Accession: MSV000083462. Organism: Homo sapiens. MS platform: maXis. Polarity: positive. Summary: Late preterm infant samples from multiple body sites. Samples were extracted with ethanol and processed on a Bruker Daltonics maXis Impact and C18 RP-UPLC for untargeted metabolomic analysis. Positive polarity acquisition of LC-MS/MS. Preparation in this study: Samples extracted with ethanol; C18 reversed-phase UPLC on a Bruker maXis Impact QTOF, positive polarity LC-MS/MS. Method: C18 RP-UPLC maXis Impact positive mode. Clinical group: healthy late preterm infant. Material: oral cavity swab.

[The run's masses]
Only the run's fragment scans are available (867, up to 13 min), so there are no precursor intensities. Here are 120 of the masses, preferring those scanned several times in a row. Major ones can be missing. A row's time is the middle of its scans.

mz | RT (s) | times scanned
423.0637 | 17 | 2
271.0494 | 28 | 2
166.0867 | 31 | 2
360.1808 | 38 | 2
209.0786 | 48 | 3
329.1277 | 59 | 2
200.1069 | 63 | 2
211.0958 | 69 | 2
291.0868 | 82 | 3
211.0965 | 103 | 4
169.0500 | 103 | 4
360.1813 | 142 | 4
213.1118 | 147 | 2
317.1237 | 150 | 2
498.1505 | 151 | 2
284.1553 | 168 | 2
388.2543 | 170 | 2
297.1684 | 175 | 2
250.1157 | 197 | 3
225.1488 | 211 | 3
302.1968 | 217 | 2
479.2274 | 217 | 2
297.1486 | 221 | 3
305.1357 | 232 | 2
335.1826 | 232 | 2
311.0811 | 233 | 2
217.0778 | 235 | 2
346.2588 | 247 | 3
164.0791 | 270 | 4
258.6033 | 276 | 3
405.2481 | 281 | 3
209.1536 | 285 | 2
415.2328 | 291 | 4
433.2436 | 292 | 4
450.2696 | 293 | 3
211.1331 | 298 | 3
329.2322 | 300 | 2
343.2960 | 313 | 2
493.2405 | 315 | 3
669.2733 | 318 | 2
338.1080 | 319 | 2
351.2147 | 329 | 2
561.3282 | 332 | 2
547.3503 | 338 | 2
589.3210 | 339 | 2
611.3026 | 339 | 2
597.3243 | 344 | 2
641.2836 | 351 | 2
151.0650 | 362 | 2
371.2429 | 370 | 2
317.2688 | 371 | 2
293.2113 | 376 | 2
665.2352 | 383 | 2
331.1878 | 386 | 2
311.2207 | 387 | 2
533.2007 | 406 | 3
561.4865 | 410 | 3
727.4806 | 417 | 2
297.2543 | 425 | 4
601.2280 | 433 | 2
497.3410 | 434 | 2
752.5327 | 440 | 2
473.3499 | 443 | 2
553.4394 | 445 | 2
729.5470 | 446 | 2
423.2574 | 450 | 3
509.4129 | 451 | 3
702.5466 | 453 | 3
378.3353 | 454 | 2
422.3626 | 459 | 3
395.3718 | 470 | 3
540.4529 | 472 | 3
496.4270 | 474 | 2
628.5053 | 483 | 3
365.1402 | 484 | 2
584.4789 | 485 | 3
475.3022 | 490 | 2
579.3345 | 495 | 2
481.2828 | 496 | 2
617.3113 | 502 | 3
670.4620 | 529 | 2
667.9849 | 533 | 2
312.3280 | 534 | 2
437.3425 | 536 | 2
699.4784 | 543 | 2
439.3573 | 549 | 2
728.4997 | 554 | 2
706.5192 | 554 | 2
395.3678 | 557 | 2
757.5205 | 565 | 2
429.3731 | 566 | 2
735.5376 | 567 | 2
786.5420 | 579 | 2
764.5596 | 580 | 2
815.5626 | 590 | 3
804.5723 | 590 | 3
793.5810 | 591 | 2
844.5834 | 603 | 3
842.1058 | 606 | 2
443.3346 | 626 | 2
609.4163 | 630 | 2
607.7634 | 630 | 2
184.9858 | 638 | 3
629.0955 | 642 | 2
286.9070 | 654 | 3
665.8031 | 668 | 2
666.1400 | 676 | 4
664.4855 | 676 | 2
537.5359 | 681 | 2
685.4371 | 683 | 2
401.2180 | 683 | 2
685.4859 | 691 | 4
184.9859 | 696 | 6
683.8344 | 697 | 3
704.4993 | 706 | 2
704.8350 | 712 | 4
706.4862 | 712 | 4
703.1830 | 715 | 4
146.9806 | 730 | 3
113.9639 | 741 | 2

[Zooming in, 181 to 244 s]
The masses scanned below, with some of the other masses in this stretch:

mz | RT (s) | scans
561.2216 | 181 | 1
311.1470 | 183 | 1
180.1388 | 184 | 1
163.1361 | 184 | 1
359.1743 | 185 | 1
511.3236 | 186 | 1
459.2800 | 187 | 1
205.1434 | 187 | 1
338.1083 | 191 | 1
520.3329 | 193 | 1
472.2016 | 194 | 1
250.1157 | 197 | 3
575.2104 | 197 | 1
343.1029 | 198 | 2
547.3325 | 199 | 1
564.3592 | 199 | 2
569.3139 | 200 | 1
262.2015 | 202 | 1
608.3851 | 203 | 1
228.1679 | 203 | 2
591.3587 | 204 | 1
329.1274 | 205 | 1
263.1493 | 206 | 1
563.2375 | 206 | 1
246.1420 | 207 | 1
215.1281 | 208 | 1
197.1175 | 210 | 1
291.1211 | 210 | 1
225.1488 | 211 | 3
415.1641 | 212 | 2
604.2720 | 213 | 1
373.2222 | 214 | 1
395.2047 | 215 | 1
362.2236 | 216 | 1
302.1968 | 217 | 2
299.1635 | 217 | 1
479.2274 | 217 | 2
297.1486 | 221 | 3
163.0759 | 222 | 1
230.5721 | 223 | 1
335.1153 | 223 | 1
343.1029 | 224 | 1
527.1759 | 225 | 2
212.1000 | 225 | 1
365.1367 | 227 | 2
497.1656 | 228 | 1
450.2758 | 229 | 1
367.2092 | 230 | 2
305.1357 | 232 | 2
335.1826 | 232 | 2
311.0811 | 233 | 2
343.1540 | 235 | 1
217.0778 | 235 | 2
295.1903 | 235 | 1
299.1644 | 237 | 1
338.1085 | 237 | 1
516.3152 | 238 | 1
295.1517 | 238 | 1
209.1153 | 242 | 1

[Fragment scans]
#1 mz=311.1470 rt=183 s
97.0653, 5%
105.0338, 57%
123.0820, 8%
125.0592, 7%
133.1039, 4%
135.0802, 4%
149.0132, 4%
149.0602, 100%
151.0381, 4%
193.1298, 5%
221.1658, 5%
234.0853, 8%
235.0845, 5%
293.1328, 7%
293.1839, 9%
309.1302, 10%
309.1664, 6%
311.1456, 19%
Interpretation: Ion formula probably C14H24NaO6+. The call may need more than this one scan.

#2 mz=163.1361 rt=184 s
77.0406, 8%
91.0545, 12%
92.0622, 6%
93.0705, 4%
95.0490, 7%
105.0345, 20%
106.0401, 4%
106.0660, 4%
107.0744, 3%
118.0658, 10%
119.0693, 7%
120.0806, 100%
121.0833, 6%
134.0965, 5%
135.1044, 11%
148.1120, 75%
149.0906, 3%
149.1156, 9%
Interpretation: Losses from the precursor: C2H4 to 135.1044. Low-mass fragments fit 148.1120 C10H14N+, 120.0806 C8H10N+, 91.0545 C7H7+. Often a marker: 120.0806 (phenylalanine immonium); isomers are possible. No formula scored well. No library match.

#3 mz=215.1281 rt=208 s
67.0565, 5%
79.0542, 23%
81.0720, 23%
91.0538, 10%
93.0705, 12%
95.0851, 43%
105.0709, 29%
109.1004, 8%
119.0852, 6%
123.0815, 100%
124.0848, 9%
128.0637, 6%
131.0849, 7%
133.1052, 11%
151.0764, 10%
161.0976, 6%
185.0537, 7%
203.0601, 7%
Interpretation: Ion formula probably C11H19O4+. The call may need more than this one scan.

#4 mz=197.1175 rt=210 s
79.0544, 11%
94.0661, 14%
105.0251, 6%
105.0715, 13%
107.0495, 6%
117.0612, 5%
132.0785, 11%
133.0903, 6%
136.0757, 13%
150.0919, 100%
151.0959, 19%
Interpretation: Composition C11H17O3+; not identified further. This ion alone may not settle the call. Much of the strong signal is not assigned to this ion.

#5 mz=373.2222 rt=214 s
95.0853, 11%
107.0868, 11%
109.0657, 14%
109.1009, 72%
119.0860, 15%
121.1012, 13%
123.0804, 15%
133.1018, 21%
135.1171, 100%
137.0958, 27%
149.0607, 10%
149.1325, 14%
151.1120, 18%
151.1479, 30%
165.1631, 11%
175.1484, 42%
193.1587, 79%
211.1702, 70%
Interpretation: Losses from the precursor: C6H10O5 to 211.1702, C6H12O6 to 193.1587. Fragment formulas: 193.1587 C13H21O+, 135.1171 C10H15+. Likely formula C19H32O7 ([M+H]+, ion C19H33O7+).
Possible structures for C19H32O7 [M+H]+ (probability): CC1=CC(=O)CC(C)(C)C1CCC(C)OC1OC(CO)C(O)C(O)C1O (0.12); not listed (0.88)

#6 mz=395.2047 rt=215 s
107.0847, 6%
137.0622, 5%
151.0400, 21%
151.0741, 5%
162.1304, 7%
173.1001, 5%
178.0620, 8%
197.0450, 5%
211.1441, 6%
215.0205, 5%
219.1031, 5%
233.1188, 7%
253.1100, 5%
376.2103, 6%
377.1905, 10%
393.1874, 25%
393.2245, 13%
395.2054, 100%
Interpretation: Elutes with scan 5, and the two masses fit one molecule, C19H32O7, as [M+H]+ there and [M+Na]+ here. That would make the ion C19H32NaO7+.

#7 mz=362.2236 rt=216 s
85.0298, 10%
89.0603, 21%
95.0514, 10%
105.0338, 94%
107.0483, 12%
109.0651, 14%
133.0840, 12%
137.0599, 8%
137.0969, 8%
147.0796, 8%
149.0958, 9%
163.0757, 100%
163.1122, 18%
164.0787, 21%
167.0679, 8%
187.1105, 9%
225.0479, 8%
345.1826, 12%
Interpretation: Low-mass fragments fit 163.1122 C11H15O+, 137.0969 C9H13O+, 109.0651 C7H9O+, 89.0603 C4H9O2+. Often a marker: 89.0603 (polyethylene glycol unit); isomers are possible. No formula scored well. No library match.

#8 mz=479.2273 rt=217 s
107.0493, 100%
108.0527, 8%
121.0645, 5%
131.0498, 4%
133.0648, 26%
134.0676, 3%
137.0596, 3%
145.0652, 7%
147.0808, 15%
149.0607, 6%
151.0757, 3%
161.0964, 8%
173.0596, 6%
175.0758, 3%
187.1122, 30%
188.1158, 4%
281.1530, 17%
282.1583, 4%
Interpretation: Assigned product ions: 187.1122 C13H15O+, 133.0648 C9H9O+, 107.0493 C7H7O+. [M+H]+ of C25H34O9; a weak lead is OCC1OC(OC(CCc2ccc(O)cc2)CC(O)CCc2ccc(O)cc2)C(O)C(O)C1O or something close to it. Likely class: Diarylheptanoids.
Possible structures for C25H34O9 [M+H]+ (probability): OCC1OC(OC(CCc2ccc(O)cc2)CC(O)CCc2ccc(O)cc2)C(O)C(O)C1O (0.32); OCC1OC(OC(CCc2ccc(O)cc2)C(O)CCCc2ccc(O)cc2)C(O)C(O)C1O (0.04); not listed (0.64)

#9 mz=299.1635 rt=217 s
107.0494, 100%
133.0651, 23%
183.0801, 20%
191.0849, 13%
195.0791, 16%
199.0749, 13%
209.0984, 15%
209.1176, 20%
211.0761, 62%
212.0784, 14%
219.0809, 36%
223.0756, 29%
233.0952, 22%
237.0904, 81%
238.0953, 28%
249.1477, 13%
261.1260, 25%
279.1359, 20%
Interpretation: Ion formula probably C19H23O3+.

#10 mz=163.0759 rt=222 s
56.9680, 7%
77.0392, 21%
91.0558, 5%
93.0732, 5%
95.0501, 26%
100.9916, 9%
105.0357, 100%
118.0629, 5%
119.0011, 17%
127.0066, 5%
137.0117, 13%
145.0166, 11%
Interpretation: Composition C10H11O2+; not identified further. A better scan would help confirm this. Much of the strong signal is not assigned to this ion.

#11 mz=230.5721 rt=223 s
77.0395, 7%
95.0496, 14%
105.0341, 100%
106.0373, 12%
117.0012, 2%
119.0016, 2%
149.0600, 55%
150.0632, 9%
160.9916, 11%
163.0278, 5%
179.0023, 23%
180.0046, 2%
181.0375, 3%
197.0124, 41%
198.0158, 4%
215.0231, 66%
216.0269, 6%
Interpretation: No formula scored well. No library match.

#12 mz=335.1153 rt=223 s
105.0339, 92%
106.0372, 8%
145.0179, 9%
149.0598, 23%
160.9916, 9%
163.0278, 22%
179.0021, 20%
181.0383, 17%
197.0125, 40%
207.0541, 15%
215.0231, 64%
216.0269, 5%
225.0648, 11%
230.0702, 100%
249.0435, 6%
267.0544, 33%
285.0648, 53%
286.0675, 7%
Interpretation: Likely metal adduct ion.

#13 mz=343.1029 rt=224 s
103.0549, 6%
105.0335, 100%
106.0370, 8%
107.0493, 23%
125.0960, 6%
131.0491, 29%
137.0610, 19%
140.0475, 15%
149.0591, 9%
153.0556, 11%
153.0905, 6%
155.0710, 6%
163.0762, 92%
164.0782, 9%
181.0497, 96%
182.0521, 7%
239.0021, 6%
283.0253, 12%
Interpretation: Losses from the precursor: C6H10O5 to 181.0497. [M+H-H2O]+ of C15H20O10; a weak lead is COc1cc(C(=O)OCC2OC(O)C(O)C(O)C2O)cc(OC)c1O or something close to it. A better scan would help confirm this.
Possible structures for C15H20O10 [M+H-H2O]+ (probability): COc1cc(C(=O)OCC2OC(O)C(O)C(O)C2O)cc(OC)c1O (0.24); Benzoic acid + 1O, 2MeO, O-Hex, COc1cc(C(=O)OC2OC(CO)C(O)C(O)C2O)cc(OC)c1O (0.07); COc1cc(C(=O)OC2C(O)OC(CO)C(O)C2O)cc(OC)c1O (0.04); COc1cc(C(=O)OC2C(O)C(O)OC(CO)C2O)cc(OC)c1O (in silico) (0.03); not listed (0.62)

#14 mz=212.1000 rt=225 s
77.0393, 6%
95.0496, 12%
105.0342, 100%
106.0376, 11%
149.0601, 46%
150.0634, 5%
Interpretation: [M+H]+ of C11H14O4, probably 2-(2-Hydroxyethoxy)ethyl benzoate, O=C(OCCOCCO)c1ccccc1. The selected precursor is its M+1 isotope peak.

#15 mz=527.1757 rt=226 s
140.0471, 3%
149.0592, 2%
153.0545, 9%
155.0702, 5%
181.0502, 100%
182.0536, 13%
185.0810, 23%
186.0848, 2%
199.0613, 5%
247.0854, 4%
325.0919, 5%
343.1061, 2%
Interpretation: [M+H]+ of C24H30O13; a weak lead is COc1cc(C(=O)OCC2OC(Oc3cc(OC)c(OC)c(OC)c3)C(O)C(O)C2O)cc(OC)c1O or something close to it. Likely class: Tannins.
Possible structures for C24H30O13 [M+H]+ (probability): COc1cc(C(=O)OCC2OC(Oc3cc(OC)c(OC)c(OC)c3)C(O)C(O)C2O)cc(OC)c1O (0.12); COc1cc(OC)c(OC2OC(COC(=O)c3cc(OC)c(O)c(OC)c3)C(O)C(O)C2O)c(OC)c1 (in silico) (0.04); not listed (0.84)

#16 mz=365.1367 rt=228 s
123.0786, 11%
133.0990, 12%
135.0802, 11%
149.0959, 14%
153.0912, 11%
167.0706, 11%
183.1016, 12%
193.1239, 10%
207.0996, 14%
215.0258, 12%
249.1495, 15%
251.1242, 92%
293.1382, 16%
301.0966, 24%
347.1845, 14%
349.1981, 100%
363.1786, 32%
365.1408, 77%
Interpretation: Composition C20H22NaO5+; not identified further. This ion alone may not settle the call.

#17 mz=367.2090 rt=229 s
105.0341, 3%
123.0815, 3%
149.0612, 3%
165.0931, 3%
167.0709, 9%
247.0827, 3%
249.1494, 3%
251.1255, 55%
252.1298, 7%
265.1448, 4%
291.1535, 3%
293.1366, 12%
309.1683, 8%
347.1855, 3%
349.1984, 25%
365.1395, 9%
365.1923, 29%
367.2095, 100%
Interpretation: Losses from the precursor: H2O to 349.1984. Ion formula probably C18H32NaO6+.

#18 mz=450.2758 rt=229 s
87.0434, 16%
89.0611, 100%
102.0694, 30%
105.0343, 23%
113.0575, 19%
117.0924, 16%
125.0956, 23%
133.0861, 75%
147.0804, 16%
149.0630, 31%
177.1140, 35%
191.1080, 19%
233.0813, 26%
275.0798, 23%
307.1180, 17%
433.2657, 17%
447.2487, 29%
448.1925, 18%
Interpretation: Low-mass fragments fit 133.0861 C6H13O3+. Often a marker: 133.0861 (polyethylene glycol unit); isomers are possible. No formula scored well. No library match.

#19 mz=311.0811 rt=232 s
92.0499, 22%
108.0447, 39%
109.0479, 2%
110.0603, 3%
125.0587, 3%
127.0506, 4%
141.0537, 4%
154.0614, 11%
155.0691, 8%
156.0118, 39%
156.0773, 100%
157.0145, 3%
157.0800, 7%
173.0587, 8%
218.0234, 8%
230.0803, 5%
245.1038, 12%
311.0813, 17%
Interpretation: Fragment formulas: 156.0773 C6H10N3O2+, 156.0118 C6H6NO2S+, 108.0447 C6H6NO+, 92.0499 C6H6N+. [M+H]+ of C12H14N4O4S, probably Sulfadimethoxine, COc1cc(NS(=O)(=O)c2ccc(N)cc2)nc(OC)n1.
Possible structures for C12H14N4O4S [M+H]+ (probability): Sulfadimethoxine, COc1cc(NS(=O)(=O)c2ccc(N)cc2)nc(OC)n1 (0.79); sulphamoprine, COc1cc(OC)nc(NS(=O)(=O)c2ccc(N)cc2)n1 (0.09); Sulfadoxine, COc1ncnc(NS(=O)(=O)c2ccc(N)cc2)c1OC (0.05); not listed (0.07)

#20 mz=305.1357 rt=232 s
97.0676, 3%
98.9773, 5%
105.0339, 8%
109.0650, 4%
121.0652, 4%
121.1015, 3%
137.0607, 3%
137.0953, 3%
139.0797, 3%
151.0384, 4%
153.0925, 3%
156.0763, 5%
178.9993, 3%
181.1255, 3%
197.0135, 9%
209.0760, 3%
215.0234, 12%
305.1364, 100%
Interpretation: Ion formula probably C15H22NaO5+. A better scan would help confirm this.

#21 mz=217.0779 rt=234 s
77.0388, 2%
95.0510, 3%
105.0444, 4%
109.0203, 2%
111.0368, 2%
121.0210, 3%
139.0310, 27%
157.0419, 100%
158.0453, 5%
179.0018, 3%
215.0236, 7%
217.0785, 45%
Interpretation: Losses from the precursor: C6H6 to 139.0310. Composition C13H14OP+; not identified further. Much of the strong signal is not assigned to this ion.

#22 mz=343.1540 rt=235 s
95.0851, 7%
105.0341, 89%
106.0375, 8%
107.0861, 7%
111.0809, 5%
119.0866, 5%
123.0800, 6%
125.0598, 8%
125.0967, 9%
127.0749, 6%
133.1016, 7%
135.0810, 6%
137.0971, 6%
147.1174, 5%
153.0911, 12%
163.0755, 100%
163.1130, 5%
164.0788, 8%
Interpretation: [M+H]+ of C20H22O5; probably Di(propylene glycol) dibenzoate, CC(COCC(C)OC(=O)c1ccccc1)OC(=O)c1ccccc1 or a near isomer.
Possible structures for C20H22O5 [M+H]+ (probability): Di(propylene glycol) dibenzoate, CC(COCC(C)OC(=O)c1ccccc1)OC(=O)c1ccccc1 (0.44); 2-(2-benzoyloxypropoxy)propyl benzoate, CC(COC(=O)c1ccccc1)OCC(C)OC(=O)c1ccccc1 (0.18); 3-(3-benzoyloxypropoxy)propyl benzoate, O=C(OCCCOCCCOC(=O)c1ccccc1)c1ccccc1 (0.13); 1-(1-benzoyloxypropoxy)propyl benzoate, CCC(OC(=O)c1ccccc1)OC(CC)OC(=O)c1ccccc1 (0.05); 2-(1-benzoyloxypropan-2-yloxy)propyl benzoate, CC(COC(=O)c1ccccc1)OC(C)COC(=O)c1ccccc1 (0.04); not listed (0.16)

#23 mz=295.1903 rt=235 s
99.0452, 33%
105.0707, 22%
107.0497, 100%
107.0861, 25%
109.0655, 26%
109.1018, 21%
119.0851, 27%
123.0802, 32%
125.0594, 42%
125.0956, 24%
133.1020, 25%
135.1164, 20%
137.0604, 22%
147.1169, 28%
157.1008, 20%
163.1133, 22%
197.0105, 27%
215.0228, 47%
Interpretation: Likely formula C17H26O4 ([M+H]+, ion C17H27O4+).

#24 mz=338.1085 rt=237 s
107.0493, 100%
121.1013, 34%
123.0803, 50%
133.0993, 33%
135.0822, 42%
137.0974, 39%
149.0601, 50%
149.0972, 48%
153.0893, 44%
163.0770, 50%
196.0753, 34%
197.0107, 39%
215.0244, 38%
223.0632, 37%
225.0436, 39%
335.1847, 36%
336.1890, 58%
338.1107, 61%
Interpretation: Low-mass fragments fit 149.0972 C10H13O+, 121.1013 C9H13+, 107.0493 C7H7O+. No formula scored well. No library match.

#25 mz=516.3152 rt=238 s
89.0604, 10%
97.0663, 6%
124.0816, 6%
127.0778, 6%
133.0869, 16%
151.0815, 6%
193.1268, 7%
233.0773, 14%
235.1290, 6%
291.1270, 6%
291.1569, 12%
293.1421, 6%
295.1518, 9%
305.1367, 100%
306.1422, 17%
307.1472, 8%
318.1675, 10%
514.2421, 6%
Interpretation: Ion formula probably C26H46NO9+. A better scan would help confirm this. Much of the strong signal is not assigned to this ion.

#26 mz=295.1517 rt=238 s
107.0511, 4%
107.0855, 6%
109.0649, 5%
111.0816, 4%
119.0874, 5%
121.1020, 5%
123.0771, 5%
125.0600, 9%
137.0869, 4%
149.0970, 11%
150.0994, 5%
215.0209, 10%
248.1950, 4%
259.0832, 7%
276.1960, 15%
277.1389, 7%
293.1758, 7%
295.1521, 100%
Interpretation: Ion formula probably C14H24NaO5+. The call may need more than this one scan.

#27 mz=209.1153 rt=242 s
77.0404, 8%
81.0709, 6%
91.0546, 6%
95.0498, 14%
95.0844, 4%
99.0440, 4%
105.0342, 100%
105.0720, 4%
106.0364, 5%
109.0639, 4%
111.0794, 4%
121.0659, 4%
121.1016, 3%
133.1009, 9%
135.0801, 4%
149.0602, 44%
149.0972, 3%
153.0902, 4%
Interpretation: Ion formula probably C10H18NaO3+. The call may need more than this one scan.

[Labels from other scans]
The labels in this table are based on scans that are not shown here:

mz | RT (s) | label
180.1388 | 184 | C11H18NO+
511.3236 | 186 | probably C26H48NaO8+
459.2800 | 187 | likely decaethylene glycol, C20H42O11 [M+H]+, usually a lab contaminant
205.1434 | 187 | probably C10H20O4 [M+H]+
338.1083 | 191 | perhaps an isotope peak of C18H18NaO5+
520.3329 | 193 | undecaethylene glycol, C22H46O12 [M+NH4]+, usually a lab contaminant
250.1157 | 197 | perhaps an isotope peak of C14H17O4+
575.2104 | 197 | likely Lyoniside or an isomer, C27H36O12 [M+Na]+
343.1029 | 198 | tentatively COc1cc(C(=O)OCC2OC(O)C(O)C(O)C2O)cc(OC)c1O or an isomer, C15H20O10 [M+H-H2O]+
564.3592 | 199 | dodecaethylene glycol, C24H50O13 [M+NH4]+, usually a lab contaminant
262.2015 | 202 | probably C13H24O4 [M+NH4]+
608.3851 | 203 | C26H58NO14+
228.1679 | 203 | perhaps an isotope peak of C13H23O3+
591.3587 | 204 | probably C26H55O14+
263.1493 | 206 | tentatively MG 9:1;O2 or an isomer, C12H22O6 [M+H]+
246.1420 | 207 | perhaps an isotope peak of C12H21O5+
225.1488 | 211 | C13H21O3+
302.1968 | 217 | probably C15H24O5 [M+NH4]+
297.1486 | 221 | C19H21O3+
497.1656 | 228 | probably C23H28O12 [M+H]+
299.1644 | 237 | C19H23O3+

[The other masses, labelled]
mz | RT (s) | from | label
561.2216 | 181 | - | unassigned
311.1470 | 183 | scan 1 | tentatively C14H24NaO6+
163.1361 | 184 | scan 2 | unassigned
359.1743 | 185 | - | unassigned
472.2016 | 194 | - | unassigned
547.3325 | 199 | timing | probably [M+H]+ of the molecule that gives 564.3592 (dodecaethylene glycol), usually a lab contaminant
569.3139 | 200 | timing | probably [M+Na]+ of the molecule that gives 564.3592 (dodecaethylene glycol), usually a lab contaminant
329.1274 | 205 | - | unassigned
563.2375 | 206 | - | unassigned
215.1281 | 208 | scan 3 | tentatively C11H19O4+
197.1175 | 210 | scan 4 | probably C11H17O3+ (the spectrum may be mixed)
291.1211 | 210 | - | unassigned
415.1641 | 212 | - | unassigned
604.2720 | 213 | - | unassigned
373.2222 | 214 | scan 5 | probably C19H32O7 [M+H]+
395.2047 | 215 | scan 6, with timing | probably [M+Na]+ of the molecule that gives 373.2222 (C19H32O7)
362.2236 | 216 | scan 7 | unassigned
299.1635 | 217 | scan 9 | tentatively C19H23O3+
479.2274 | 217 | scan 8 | tentatively OCC1OC(OC(CCc2ccc(O)cc2)CC(O)CCc2ccc(O)cc2)C(O)C(O)C1O or an isomer, C25H34O9 [M+H]+
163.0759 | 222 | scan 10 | probably C10H11O2+ (the spectrum may be mixed)
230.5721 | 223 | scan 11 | unassigned
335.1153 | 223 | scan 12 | probably a metal adduct ion
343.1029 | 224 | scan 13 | tentatively COc1cc(C(=O)OCC2OC(O)C(O)C(O)C2O)cc(OC)c1O or an isomer, C15H20O10 [M+H-H2O]+
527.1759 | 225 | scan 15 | tentatively COc1cc(C(=O)OCC2OC(Oc3cc(OC)c(OC)c(OC)c3)C(O)C(O)C2O)cc(OC)c1O or an isomer, C24H30O13 [M+H]+
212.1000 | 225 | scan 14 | perhaps an isotope peak of C11H15O4+
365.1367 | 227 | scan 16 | probably C20H22NaO5+
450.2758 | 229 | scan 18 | unassigned
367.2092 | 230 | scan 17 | tentatively C18H32NaO6+
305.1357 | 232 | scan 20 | tentatively C15H22NaO5+
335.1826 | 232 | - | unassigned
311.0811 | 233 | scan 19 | likely Sulfadimethoxine, C12H14N4O4S [M+H]+, often an added standard
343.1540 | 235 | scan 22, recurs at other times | likely Di(propylene glycol) dibenzoate or an isomer, C20H22O5 [M+H]+, usually a lab contaminant (perhaps background, or a peak's tail)
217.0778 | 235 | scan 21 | probably C13H14OP+ (the spectrum may be mixed)
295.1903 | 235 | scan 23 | probably C17H26O4 [M+H]+
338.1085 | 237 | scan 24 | unassigned
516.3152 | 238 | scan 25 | tentatively C26H46NO9+ (the spectrum may be mixed)
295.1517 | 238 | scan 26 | tentatively C14H24NaO5+
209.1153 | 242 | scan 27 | tentatively C10H18NaO3+

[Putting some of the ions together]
- At 199 s, 3 masses probably come from one molecule, dodecaethylene glycol (C24H50O13), usually a lab contaminant: 564.3592 [M+NH4]+, 547.3325 [M+H]+ and 569.3139 [M+Na]+.
- At 214 s, 2 masses probably come from one molecule, C19H32O7: 373.2222 [M+H]+ and 395.2047 [M+Na]+.